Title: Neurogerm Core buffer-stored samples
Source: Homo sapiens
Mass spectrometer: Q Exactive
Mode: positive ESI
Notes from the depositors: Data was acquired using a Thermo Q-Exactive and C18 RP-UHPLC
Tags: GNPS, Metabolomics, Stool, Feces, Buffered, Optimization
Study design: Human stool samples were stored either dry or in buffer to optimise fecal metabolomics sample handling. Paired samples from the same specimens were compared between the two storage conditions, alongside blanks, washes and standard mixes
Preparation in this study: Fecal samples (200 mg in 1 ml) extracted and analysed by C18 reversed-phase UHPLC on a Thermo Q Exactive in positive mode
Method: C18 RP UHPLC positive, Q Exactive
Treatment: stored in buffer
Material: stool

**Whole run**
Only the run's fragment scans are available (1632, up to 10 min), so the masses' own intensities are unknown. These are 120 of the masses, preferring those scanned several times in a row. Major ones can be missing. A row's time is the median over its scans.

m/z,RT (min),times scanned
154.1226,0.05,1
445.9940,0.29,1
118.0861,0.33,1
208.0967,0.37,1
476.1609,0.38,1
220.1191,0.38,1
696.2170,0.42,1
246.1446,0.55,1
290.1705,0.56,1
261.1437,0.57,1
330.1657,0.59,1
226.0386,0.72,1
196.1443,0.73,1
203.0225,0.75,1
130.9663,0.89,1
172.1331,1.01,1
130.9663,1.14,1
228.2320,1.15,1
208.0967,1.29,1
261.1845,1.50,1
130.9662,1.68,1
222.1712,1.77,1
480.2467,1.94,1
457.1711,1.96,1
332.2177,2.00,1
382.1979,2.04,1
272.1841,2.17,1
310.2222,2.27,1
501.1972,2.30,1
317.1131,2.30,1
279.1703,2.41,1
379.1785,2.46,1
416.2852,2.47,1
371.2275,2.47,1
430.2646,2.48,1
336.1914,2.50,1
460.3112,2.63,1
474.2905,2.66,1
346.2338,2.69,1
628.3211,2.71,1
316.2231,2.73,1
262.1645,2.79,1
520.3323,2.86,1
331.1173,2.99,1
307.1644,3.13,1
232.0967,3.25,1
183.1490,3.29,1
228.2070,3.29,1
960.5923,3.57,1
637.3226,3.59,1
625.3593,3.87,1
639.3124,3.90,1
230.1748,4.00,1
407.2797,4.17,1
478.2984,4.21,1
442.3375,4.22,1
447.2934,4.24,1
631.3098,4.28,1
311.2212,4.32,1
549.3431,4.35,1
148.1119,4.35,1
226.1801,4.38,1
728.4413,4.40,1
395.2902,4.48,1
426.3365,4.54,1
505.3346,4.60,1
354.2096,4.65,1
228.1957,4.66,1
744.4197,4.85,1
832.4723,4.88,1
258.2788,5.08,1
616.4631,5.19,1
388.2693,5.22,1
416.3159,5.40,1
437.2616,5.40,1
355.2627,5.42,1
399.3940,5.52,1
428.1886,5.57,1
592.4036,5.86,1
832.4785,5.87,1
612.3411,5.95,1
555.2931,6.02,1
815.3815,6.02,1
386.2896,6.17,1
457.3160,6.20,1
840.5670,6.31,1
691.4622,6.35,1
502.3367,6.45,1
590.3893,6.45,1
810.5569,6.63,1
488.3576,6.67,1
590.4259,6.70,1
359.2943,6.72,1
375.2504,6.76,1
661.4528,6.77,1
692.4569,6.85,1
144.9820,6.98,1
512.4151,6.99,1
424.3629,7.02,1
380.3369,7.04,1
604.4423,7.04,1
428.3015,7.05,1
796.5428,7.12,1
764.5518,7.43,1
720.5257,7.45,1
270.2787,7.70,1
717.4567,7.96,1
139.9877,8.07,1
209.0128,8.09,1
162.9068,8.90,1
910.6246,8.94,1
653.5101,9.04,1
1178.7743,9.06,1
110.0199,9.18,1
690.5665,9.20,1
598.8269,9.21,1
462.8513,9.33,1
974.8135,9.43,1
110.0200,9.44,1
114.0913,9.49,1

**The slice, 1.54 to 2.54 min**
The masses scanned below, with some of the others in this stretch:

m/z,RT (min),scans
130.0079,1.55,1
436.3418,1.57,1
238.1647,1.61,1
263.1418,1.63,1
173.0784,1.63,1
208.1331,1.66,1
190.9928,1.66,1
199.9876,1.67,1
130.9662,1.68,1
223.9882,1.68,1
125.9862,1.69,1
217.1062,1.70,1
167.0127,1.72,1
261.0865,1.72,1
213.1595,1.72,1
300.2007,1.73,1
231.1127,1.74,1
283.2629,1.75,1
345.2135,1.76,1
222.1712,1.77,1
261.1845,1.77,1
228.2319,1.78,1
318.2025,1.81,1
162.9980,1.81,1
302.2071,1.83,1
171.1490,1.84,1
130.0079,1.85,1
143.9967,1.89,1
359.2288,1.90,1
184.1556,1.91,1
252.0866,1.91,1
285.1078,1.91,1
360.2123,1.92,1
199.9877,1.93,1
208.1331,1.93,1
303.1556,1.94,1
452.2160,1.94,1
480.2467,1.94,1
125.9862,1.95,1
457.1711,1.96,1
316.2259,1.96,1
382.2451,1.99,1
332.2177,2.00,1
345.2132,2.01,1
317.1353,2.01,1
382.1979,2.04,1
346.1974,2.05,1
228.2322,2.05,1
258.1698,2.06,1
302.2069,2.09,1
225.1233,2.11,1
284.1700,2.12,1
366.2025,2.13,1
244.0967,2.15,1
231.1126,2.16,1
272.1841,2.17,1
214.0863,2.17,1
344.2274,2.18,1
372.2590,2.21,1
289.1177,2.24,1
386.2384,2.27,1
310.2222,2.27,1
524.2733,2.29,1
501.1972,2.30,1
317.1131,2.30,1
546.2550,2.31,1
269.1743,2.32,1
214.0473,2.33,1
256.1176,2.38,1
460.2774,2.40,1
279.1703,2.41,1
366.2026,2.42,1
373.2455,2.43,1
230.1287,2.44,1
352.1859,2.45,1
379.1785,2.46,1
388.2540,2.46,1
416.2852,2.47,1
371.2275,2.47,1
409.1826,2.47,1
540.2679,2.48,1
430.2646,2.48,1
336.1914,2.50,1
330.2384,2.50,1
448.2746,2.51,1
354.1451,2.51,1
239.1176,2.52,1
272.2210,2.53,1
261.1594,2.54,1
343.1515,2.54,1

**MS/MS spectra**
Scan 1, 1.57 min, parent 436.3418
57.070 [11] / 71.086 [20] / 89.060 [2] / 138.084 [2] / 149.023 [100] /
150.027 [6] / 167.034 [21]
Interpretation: Likely formula C26H42O4 ([M+NH4]+, ion C26H46NO4+). Class: Benzene and substituted derivatives.
Peak assignments: 167.034 = C8H7O4+; 149.023 = C8H5O3+; 71.086 = C5H11+; 57.070 = C4H9+
Ranked candidates for C26H42O4 [M+NH4]+: Dinonyl phthalate, CCCCCCCCCOC(=O)c1ccccc1C(=O)OCCCCCCCCC (0.11); Octyl decyl phthalate, CCCCCCCCCCOC(=O)c1ccccc1C(=O)OCCCCCCCC (0.05); 1-O-heptyl 2-O-undecyl benzene-1,2-dicarboxylate, CCCCCCCCCCCOC(=O)c1ccccc1C(=O)OCCCCCCC (0.04); bis(2-ethylheptyl) benzene-1,2-dicarboxylate, CCCCCC(CC)COC(=O)c1ccccc1C(=O)OCC(CC)CCCCC (0.03); something else (0.77)

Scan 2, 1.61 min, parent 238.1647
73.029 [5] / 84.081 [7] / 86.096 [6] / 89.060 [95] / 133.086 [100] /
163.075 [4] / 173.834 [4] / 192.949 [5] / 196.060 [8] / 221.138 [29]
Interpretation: Ion formula C10H24NO5+; adduct and structure open.
Peak assignments: 221.138 = C10H21O5+ loss of NH3; 133.086 = C6H13O3+; 89.060 = C4H9O2+; 73.029 = C3H5O2+

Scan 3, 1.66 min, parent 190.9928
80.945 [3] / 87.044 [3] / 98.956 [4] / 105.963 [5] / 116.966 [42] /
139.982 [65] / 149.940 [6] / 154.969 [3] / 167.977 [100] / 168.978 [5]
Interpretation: Likely inorganic or metal-containing ion.

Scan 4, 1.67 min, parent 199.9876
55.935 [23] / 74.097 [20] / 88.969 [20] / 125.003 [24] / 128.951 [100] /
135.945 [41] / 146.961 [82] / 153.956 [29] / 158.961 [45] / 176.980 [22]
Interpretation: Likely inorganic or metal-containing ion.

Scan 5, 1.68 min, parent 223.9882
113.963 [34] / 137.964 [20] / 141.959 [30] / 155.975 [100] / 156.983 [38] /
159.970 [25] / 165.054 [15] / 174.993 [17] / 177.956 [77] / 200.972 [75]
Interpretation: Likely inorganic or metal-containing ion.

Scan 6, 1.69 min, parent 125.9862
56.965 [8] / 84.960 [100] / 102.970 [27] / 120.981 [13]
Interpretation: Likely calcium adduct ion: CaC3H4NO2+.

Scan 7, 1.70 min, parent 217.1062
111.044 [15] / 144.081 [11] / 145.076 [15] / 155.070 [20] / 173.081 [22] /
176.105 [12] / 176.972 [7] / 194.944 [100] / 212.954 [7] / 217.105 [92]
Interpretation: By mass alone: 155.070 C8H11O3+, 144.081 C10H10N+, 111.044 C6H7O2+.

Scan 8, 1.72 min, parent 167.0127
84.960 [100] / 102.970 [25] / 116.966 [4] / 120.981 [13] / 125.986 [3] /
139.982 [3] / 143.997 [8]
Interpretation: Likely inorganic or metal-containing ion.

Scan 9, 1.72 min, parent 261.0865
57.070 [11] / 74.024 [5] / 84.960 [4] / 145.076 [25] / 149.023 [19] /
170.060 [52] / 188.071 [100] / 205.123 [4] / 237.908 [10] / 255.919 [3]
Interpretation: Likely O=C(O)C1Cc2c([nH]c3ccccc23)C(C(=O)O)N1 (C13H12N2O4, [M+H]+).
Peak assignments: 188.071 = C11H10NO2+ loss of C2H3NO2; 170.060 = C11H8NO+ loss of C2H5NO3; 149.023 = C8H5O3+; 145.076 = C9H9N2+; 74.024 = C2H4NO2+
Ranked candidates for C13H12N2O4 [M+H]+: O=C(O)C1Cc2c([nH]c3ccccc23)C(C(=O)O)N1 (0.72); something else (0.28)

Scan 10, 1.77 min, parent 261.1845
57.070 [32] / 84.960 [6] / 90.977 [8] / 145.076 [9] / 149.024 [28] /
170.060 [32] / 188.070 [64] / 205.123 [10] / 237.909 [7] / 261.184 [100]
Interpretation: Mass differences fit C4H8 to 205.123. By mass alone: 57.070 C4H9+.

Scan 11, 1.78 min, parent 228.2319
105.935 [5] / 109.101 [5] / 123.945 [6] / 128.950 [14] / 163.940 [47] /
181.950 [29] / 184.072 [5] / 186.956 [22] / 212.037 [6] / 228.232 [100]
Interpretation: Likely inorganic or metal-containing ion.

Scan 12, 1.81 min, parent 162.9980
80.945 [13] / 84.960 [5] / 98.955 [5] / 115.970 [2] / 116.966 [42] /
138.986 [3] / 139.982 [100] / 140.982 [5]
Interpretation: Likely inorganic or metal-containing ion.

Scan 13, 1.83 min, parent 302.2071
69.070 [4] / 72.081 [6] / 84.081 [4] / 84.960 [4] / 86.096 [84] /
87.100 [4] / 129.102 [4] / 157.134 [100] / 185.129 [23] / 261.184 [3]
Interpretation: Tentatively Ala-Ile-Val, CCC(C)C(NC(=O)C(C)N)C(=O)NC(C(=O)O)C(C)C or a related isomer (C14H27N3O4, [M+H]+).
Peak assignments: 185.129 = C9H17N2O2+; 157.134 = C8H17N2O+; 129.102 = C6H13N2O+; 86.096 = C5H12N+; 72.081 = C4H10N+

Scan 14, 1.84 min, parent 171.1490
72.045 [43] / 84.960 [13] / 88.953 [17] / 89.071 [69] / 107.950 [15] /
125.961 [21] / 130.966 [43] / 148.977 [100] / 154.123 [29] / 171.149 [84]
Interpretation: Ion formula probably C9H19N2O+.

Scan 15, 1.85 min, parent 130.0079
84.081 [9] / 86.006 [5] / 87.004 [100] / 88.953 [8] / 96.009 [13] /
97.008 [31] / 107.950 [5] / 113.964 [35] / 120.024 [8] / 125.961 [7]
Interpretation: Not annotated.

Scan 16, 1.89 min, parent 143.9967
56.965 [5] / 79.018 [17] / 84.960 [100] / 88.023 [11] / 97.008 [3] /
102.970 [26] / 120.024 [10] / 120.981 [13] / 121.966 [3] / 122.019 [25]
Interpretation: Likely inorganic or metal-containing ion. This scan alone may not settle the call.

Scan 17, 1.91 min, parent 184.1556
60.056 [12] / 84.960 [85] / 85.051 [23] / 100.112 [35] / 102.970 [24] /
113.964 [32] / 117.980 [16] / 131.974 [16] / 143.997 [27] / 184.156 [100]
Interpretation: Unknown.

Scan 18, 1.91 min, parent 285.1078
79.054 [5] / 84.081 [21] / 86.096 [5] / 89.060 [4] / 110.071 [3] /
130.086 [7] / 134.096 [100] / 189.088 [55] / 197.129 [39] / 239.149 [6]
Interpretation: By mass alone: 130.086 C6H12NO2+, 86.096 C5H12N+, 84.081 C5H10N+. Often a marker: 84.081 (lysine or pipecolate immonium); isomers are possible.

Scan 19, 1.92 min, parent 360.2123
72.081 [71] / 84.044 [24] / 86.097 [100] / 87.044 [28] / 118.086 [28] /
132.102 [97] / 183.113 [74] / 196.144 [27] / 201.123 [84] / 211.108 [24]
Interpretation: Tentatively Glu-Val-Leu, CC(C)CC(NC(=O)C(NC(=O)C(N)CCC(=O)O)C(C)C)C(=O)O or a related isomer (C16H29N3O6, [M+H]+).
Peak assignments: 211.108 = C10H15N2O3+; 201.123 = C9H17N2O3+; 196.144 = C10H18N3O+; 183.113 = C9H15N2O2+; 132.102 = C6H14NO2+; 118.086 = C5H12NO2+; 87.044 = C4H7O2+; 86.097 = C5H12N+; 84.044 = C4H6NO+; 72.081 = C4H10N+
Ranked candidates for C16H29N3O6 [M+H]+: Glu-Val-Leu, CC(C)CC(NC(=O)C(NC(=O)C(N)CCC(=O)O)C(C)C)C(=O)O (0.36); Glu-Val-Ile, CCC(C)C(NC(=O)C(NC(=O)C(N)CCC(=O)O)C(C)C)C(=O)O (0.05); something else (0.59)

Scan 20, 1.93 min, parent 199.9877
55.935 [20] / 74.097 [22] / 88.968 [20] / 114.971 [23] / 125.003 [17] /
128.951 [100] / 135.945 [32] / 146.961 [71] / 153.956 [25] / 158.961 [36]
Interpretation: Likely inorganic or metal-containing ion.

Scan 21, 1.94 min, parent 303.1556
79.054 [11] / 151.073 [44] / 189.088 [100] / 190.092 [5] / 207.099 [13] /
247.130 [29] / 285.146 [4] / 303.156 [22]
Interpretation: Likely formula C14H18N6O2 ([M+H]+, ion C14H19N6O2+). Class: Nucleoside and nucleotide analogues.
Peak assignments: 303.156 = C14H19N6O2+ precursor; 247.130 = C11H15N6O+ loss of C3H4O; 207.099 = C8H11N6O+ loss of C6H8O; 189.088 = C8H9N6+; 79.054 = C6H7+

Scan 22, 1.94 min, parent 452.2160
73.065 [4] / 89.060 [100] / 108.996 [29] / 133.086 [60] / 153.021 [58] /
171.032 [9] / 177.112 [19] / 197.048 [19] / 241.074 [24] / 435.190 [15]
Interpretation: Tentatively O=S(=O)(O)CCOCCOCCOCCOCCOCCOCCOCCO (C16H34O11S, [M+NH4]+).
Peak assignments: 435.190 = C16H35O11S+ loss of NH3; 241.074 = C8H17O6S+; 197.048 = C6H13O5S+; 177.112 = C8H17O4+; 171.032 = C4H11O5S+; 153.021 = C4H9O4S+; 133.086 = C6H13O3+; 108.996 = C2H5O3S+; 89.060 = C4H9O2+; 73.065 = C4H9O+
Ranked candidates for C16H34O11S [M+NH4]+: O=S(=O)(O)CCOCCOCCOCCOCCOCCOCCOCCO (0.53); something else (0.47)

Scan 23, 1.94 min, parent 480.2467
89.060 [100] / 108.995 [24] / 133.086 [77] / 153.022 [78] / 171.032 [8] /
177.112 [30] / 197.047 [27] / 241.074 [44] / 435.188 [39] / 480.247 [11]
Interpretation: Mass differences fit C2H7N to 435.188. By mass alone: 133.086 C6H13O3+, 89.060 C4H9O2+. Often a marker: 133.086 (polyethylene glycol unit), 89.060 (polyethylene glycol unit); isomers are possible.

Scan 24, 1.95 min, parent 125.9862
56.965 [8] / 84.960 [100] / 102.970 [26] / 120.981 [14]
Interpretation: Likely calcium adduct ion: CaC3H4NO2+.

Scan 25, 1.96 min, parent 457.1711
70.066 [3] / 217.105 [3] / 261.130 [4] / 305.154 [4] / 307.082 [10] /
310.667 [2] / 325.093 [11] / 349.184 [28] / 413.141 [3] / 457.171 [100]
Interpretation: Comes out with scan 22, and together they fit one molecule, C16H34O11S, as [M+NH4]+ there and [M+Na]+ here. So this ion is probably C16H34NaO11S+.
Peak assignments: 457.171 = C16H34NaO11S+ precursor; 349.184 = C14H30NaO8+; 325.093 = C10H22NaO8S+; 307.082 = C10H20NaO7S+; 261.130 = C10H22NaO6+

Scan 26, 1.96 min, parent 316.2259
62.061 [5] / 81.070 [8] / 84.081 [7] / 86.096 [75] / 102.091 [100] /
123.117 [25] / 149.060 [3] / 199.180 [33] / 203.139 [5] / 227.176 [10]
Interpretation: By mass alone: 123.117 C9H15+, 102.091 C5H12NO+, 86.096 C5H12N+, 84.081 C5H10N+, 81.070 C6H9+. Often a marker: 86.096 (leucine or isoleucine immonium); isomers are possible.

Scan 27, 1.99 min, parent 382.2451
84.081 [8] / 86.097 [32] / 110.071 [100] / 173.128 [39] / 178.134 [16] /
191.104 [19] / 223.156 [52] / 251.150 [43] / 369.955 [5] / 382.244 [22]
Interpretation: Tentatively CCC(C)C(NC(=O)C(NC(=O)C(N)Cc1cnc[nH]1)C(C)CC)C(=O)O or a related isomer (C18H31N5O4, [M+H]+). Class: Polypeptides.
Peak assignments: 382.244 = C18H32N5O4+ precursor; 251.150 = C12H19N4O2+; 223.156 = C11H19N4O+; 178.134 = C10H16N3+; 173.128 = C8H17N2O2+; 110.071 = C5H8N3+; 86.097 = C5H12N+; 84.081 = C5H10N+
Ranked candidates for C18H31N5O4 [M+H]+: CCC(C)C(NC(=O)C(NC(=O)C(N)Cc1cnc[nH]1)C(C)CC)C(=O)O (0.06); CC(C)CC(NC(=O)C(CC(C)C)NC(=O)C(N)Cc1cnc[nH]1)C(=O)O (0.05); CCC(C)C(NC(=O)C(CC(C)C)NC(=O)C(N)Cc1cnc[nH]1)C(=O)O (0.04); CCC(C)C(NC(=O)C(N)Cc1cnc[nH]1)C(=O)NC(CC(C)C)C(=O)O (0.04); something else (0.81)

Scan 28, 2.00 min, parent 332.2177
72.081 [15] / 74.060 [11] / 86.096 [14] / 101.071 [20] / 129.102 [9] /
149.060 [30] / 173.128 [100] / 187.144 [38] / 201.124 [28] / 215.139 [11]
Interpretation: Likely formula C15H29N3O5 ([M+H]+, ion C15H30N3O5+).
Peak assignments: 215.139 = C10H19N2O3+; 201.124 = C9H17N2O3+; 187.144 = C9H19N2O2+; 173.128 = C8H17N2O2+; 149.060 = C9H9O2+; 129.102 = C6H13N2O+; 101.071 = C4H9N2O+; 86.096 = C5H12N+; 74.060 = C3H8NO+; 72.081 = C4H10N+
Ranked candidates for C15H29N3O5 [M+H]+: Thr-Val-Leu, CC(C)CC(NC(=O)C(NC(=O)C(N)C(C)O)C(C)C)C(=O)O (0.20); Thr-Val-Ile, CCC(C)C(NC(=O)C(NC(=O)C(N)C(C)O)C(C)C)C(=O)O (0.14); something else (0.66)

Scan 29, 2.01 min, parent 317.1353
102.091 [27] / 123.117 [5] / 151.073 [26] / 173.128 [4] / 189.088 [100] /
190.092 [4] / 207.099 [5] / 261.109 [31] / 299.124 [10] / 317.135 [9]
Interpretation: By mass alone: 123.117 C9H15+, 102.091 C5H12NO+.

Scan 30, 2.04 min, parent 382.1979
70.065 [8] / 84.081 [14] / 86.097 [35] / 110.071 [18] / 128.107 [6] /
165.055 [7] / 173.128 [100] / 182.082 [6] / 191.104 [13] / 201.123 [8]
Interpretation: Likely formula C18H27N3O6 ([M+H]+, ion C18H28N3O6+).
Peak assignments: 201.123 = C9H17N2O3+; 173.128 = C8H17N2O2+; 165.055 = C9H9O3+; 128.107 = C7H14NO+; 110.071 = C5H8N3+; 86.097 = C5H12N+; 84.081 = C5H10N+; 70.065 = C4H8N+

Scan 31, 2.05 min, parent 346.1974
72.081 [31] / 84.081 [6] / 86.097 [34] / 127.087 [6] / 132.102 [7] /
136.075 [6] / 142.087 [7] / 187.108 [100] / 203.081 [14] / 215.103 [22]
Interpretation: Tentatively Asp-Val-Leu, CC(C)CC(NC(=O)C(NC(=O)C(N)CC(=O)O)C(C)C)C(=O)O or a related isomer (C15H27N3O6, [M+H]+). Class: Polypeptides.
Peak assignments: 215.103 = C9H15N2O4+; 187.108 = C8H15N2O3+; 142.087 = C7H12NO2+; 136.075 = C8H10NO+; 132.102 = C6H14NO2+; 127.087 = C6H11N2O+; 86.097 = C5H12N+; 84.081 = C5H10N+; 72.081 = C4H10N+
Ranked candidates for C15H27N3O6 [M+H]+: Asp-Val-Leu, CC(C)CC(NC(=O)C(NC(=O)C(N)CC(=O)O)C(C)C)C(=O)O (0.29); Asp-Val-Ile, CCC(C)C(NC(=O)C(NC(=O)C(N)CC(=O)O)C(C)C)C(=O)O (0.12); something else (0.59)

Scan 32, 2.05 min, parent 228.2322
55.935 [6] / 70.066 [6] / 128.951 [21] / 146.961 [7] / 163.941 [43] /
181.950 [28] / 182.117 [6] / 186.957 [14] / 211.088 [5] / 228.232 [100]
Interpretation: Likely inorganic or metal-containing ion.

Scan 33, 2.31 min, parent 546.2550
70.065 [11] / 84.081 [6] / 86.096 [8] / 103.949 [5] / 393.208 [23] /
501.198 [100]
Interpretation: Mass differences fit C2H7N to 501.198. Tentative formulas, best first: C26H44NO7S2+ 0.78. Assuming C26H44NO7S2+: fragment formulas: 501.198 C24H37O7S2+, 393.208 C22H33O4S+, 86.096 C5H12N+, 84.081 C5H10N+, 70.065 C4H8N+.

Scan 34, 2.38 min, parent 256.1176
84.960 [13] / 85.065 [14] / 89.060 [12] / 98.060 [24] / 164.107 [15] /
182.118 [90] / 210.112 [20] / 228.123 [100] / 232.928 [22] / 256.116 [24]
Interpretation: Likely formula C12H17NO5 ([M+H]+, ion C12H18NO5+).
Peak assignments: 256.116 = C12H18NO5+ precursor; 228.123 = C11H18NO4+ loss of CO; 210.112 = C11H16NO3+ loss of CH2O2; 182.118 = C10H16NO2+ loss of C2H2O3; 164.107 = C10H14NO+ loss of C2H4O4; 98.060 = C5H8NO+; 89.060 = C4H9O2+; 85.065 = C5H9O+

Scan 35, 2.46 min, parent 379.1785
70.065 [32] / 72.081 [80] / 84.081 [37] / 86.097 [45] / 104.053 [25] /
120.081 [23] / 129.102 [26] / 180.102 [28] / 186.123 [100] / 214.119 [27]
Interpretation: By mass alone: 129.102 C6H13N2O+, 120.081 C8H10N+, 86.097 C5H12N+, 84.081 C5H10N+, 72.081 C4H10N+, 70.065 C4H8N+. Often a marker: 120.081 (phenylalanine immonium), 86.097 (leucine or isoleucine immonium), 84.081 (lysine or pipecolate immonium); isomers are possible. Tentative formulas, best first: C18H27N4O3S+ 0.35.

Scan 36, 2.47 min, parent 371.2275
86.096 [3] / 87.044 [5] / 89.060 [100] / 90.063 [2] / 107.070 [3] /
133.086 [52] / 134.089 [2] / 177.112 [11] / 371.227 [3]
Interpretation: Best structure, with high confidence: Octaethylene glycol, OCCOCCOCCOCCOCCOCCOCCOCCO (C16H34O9, [M+H]+). Class: Organooxygen compounds.
Peak assignments: 371.227 = C16H35O9+ precursor; 177.112 = C8H17O4+; 133.086 = C6H13O3+; 89.060 = C4H9O2+; 87.044 = C4H7O2+
Ranked candidates for C16H34O9 [M+H]+: Octaethylene glycol, OCCOCCOCCOCCOCCOCCOCCOCCO (0.92); something else (0.08)

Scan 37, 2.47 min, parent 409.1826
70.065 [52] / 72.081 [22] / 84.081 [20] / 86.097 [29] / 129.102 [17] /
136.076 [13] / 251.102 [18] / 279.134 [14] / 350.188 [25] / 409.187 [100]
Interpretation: Appears at about the same time as scan 36, and the two masses fit one molecule, C16H34O9, as [M+H]+ there and [M+K]+ here. From this scan alone: By mass alone: 136.076 C8H10NO+, 129.102 C6H13N2O+, 86.097 C5H12N+, 84.081 C5H10N+, 72.081 C4H10N+, 70.065 C4H8N+. Often a marker: 136.076 (tyrosine immonium), 86.097 (leucine or isoleucine immonium), 84.081 (lysine or pipecolate immonium); isomers are possible.

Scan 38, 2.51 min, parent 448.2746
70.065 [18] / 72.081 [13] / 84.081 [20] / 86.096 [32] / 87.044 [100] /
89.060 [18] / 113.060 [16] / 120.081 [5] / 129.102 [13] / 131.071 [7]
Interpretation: Ion formula probably C18H42NO11+.
Peak assignments: 131.071 = C6H11O3+; 113.060 = C6H9O2+; 89.060 = C4H9O2+; 87.044 = C4H7O2+

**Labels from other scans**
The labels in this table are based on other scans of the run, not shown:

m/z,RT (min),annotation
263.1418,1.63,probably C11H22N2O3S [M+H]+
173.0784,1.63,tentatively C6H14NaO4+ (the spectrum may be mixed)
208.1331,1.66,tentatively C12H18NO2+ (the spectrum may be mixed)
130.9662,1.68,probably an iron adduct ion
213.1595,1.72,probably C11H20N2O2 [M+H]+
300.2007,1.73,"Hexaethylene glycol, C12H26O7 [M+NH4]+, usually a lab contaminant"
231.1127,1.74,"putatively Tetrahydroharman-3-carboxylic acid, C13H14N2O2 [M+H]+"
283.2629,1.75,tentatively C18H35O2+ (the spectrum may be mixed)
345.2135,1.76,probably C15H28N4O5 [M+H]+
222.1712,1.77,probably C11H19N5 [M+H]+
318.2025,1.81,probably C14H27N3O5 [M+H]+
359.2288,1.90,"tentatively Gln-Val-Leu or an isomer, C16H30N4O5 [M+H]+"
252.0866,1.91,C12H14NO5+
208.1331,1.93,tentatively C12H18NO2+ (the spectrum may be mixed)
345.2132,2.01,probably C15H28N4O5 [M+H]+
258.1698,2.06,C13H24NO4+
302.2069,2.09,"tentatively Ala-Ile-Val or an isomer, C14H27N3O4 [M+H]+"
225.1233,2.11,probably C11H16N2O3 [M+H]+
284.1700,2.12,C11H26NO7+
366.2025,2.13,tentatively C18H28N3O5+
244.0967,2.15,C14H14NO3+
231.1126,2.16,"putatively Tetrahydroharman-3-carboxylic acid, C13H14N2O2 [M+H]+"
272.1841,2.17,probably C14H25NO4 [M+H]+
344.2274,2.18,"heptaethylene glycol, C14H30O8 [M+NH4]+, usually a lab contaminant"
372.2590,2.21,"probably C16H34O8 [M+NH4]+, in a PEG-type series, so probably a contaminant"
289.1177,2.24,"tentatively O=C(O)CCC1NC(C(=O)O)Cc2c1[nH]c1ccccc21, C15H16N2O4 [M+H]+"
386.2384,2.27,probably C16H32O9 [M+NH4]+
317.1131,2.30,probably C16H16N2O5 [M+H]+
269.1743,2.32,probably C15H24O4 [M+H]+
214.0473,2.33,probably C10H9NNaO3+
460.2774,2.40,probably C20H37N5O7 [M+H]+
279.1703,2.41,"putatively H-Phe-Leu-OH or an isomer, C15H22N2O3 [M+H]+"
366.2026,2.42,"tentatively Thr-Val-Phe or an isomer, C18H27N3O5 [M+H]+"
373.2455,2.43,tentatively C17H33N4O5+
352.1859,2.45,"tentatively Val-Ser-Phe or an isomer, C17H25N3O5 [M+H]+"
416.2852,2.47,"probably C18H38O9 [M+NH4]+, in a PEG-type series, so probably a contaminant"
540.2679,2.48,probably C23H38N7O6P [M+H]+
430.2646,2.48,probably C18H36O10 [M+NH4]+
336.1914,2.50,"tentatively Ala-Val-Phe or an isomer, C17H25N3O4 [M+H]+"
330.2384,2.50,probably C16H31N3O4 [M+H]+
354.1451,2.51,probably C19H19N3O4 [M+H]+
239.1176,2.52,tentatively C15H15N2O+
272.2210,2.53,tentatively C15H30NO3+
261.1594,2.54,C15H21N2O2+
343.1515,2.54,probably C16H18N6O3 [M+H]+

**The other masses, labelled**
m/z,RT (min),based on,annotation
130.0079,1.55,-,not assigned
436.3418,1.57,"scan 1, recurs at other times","probably C26H42O4 [M+NH4]+ (perhaps background, or a peak's tail)"
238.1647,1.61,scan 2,C10H24NO5+
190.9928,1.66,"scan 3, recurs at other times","probably an inorganic or metal-containing ion (perhaps background, or a peak's tail)"
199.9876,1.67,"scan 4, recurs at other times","probably an inorganic or metal-containing ion (perhaps background, or a peak's tail)"
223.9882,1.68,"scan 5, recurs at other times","probably an inorganic or metal-containing ion (perhaps background, or a peak's tail)"
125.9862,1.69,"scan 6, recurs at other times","probably a calcium adduct ion (perhaps background, or a peak's tail)"
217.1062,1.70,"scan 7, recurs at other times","not assigned (perhaps background, or a peak's tail)"
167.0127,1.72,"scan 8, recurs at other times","probably an inorganic or metal-containing ion (perhaps background, or a peak's tail)"
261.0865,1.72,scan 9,"likely O=C(O)C1Cc2c([nH]c3ccccc23)C(C(=O)O)N1, C13H12N2O4 [M+H]+"
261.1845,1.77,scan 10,not assigned
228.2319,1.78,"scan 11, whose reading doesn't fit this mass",not assigned
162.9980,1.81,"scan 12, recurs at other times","probably an inorganic or metal-containing ion (perhaps background, or a peak's tail)"
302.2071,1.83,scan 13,"tentatively Ala-Ile-Val or an isomer, C14H27N3O4 [M+H]+"
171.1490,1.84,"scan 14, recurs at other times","tentatively C9H19N2O+ (perhaps background, or a peak's tail)"
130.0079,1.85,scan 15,not assigned
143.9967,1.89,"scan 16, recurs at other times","probably an inorganic or metal-containing ion (perhaps background, or a peak's tail)"
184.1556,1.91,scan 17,not assigned
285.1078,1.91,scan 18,not assigned
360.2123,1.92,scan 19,"tentatively Glu-Val-Leu or an isomer, C16H29N3O6 [M+H]+"
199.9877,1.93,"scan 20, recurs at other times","probably an inorganic or metal-containing ion (perhaps background, or a peak's tail)"
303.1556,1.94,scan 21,probably C14H18N6O2 [M+H]+
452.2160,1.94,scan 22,"tentatively O=S(=O)(O)CCOCCOCCOCCOCCOCCOCCOCCO, C16H34O11S [M+NH4]+, usually a lab contaminant"
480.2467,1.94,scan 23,not assigned
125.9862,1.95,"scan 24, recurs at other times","probably a calcium adduct ion (perhaps background, or a peak's tail)"
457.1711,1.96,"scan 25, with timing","probably [M+Na]+ of the molecule that gives 452.2160 (tentatively O=S(=O)(O)CCOCCOCCOCCOCCOCCOCCOCCO), usually a lab contaminant"
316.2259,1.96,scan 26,not assigned
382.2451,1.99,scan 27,"tentatively CCC(C)C(NC(=O)C(NC(=O)C(N)Cc1cnc[nH]1)C(C)CC)C(=O)O or an isomer, C18H31N5O4 [M+H]+"
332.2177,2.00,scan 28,probably C15H29N3O5 [M+H]+
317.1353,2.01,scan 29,not assigned
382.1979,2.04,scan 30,probably C18H27N3O6 [M+H]+
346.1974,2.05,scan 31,"tentatively Asp-Val-Leu or an isomer, C15H27N3O6 [M+H]+"
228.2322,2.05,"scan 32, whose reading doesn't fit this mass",not assigned
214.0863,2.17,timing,probably [M+H-NH3]+ of the molecule that gives 231.1126 (putatively Tetrahydroharman-3-carboxylic acid)
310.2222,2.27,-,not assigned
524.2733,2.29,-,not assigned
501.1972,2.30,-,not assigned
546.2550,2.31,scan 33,not assigned
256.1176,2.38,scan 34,probably C12H17NO5 [M+H]+
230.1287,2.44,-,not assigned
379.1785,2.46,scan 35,not assigned
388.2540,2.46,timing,"probably [M+NH4]+ of the molecule that gives 371.2275 (Octaethylene glycol), usually a lab contaminant"
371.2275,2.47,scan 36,"Octaethylene glycol, C16H34O9 [M+H]+, usually a lab contaminant"
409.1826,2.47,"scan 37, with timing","probably [M+K]+ of the molecule that gives 371.2275 (Octaethylene glycol), usually a lab contaminant"
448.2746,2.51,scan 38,tentatively C18H42NO11+

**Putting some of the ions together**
- At 1.94 min, 2 masses probably come from one molecule, tentatively O=S(=O)(O)CCOCCOCCOCCOCCOCCOCCOCCO (C16H34O11S), usually a lab contaminant: 452.2160 [M+NH4]+ and 457.1711 [M+Na]+.
- At 2.16 min, 2 masses probably come from one molecule, putatively Tetrahydroharman-3-carboxylic acid (C13H14N2O2): 231.1126 [M+H]+ and 214.0863 [M+H-NH3]+.
- At 2.47 min, 3 masses probably come from one molecule, Octaethylene glycol (C16H34O9), usually a lab contaminant: 371.2275 [M+H]+, 388.2540 [M+NH4]+ and 409.1826 [M+K]+.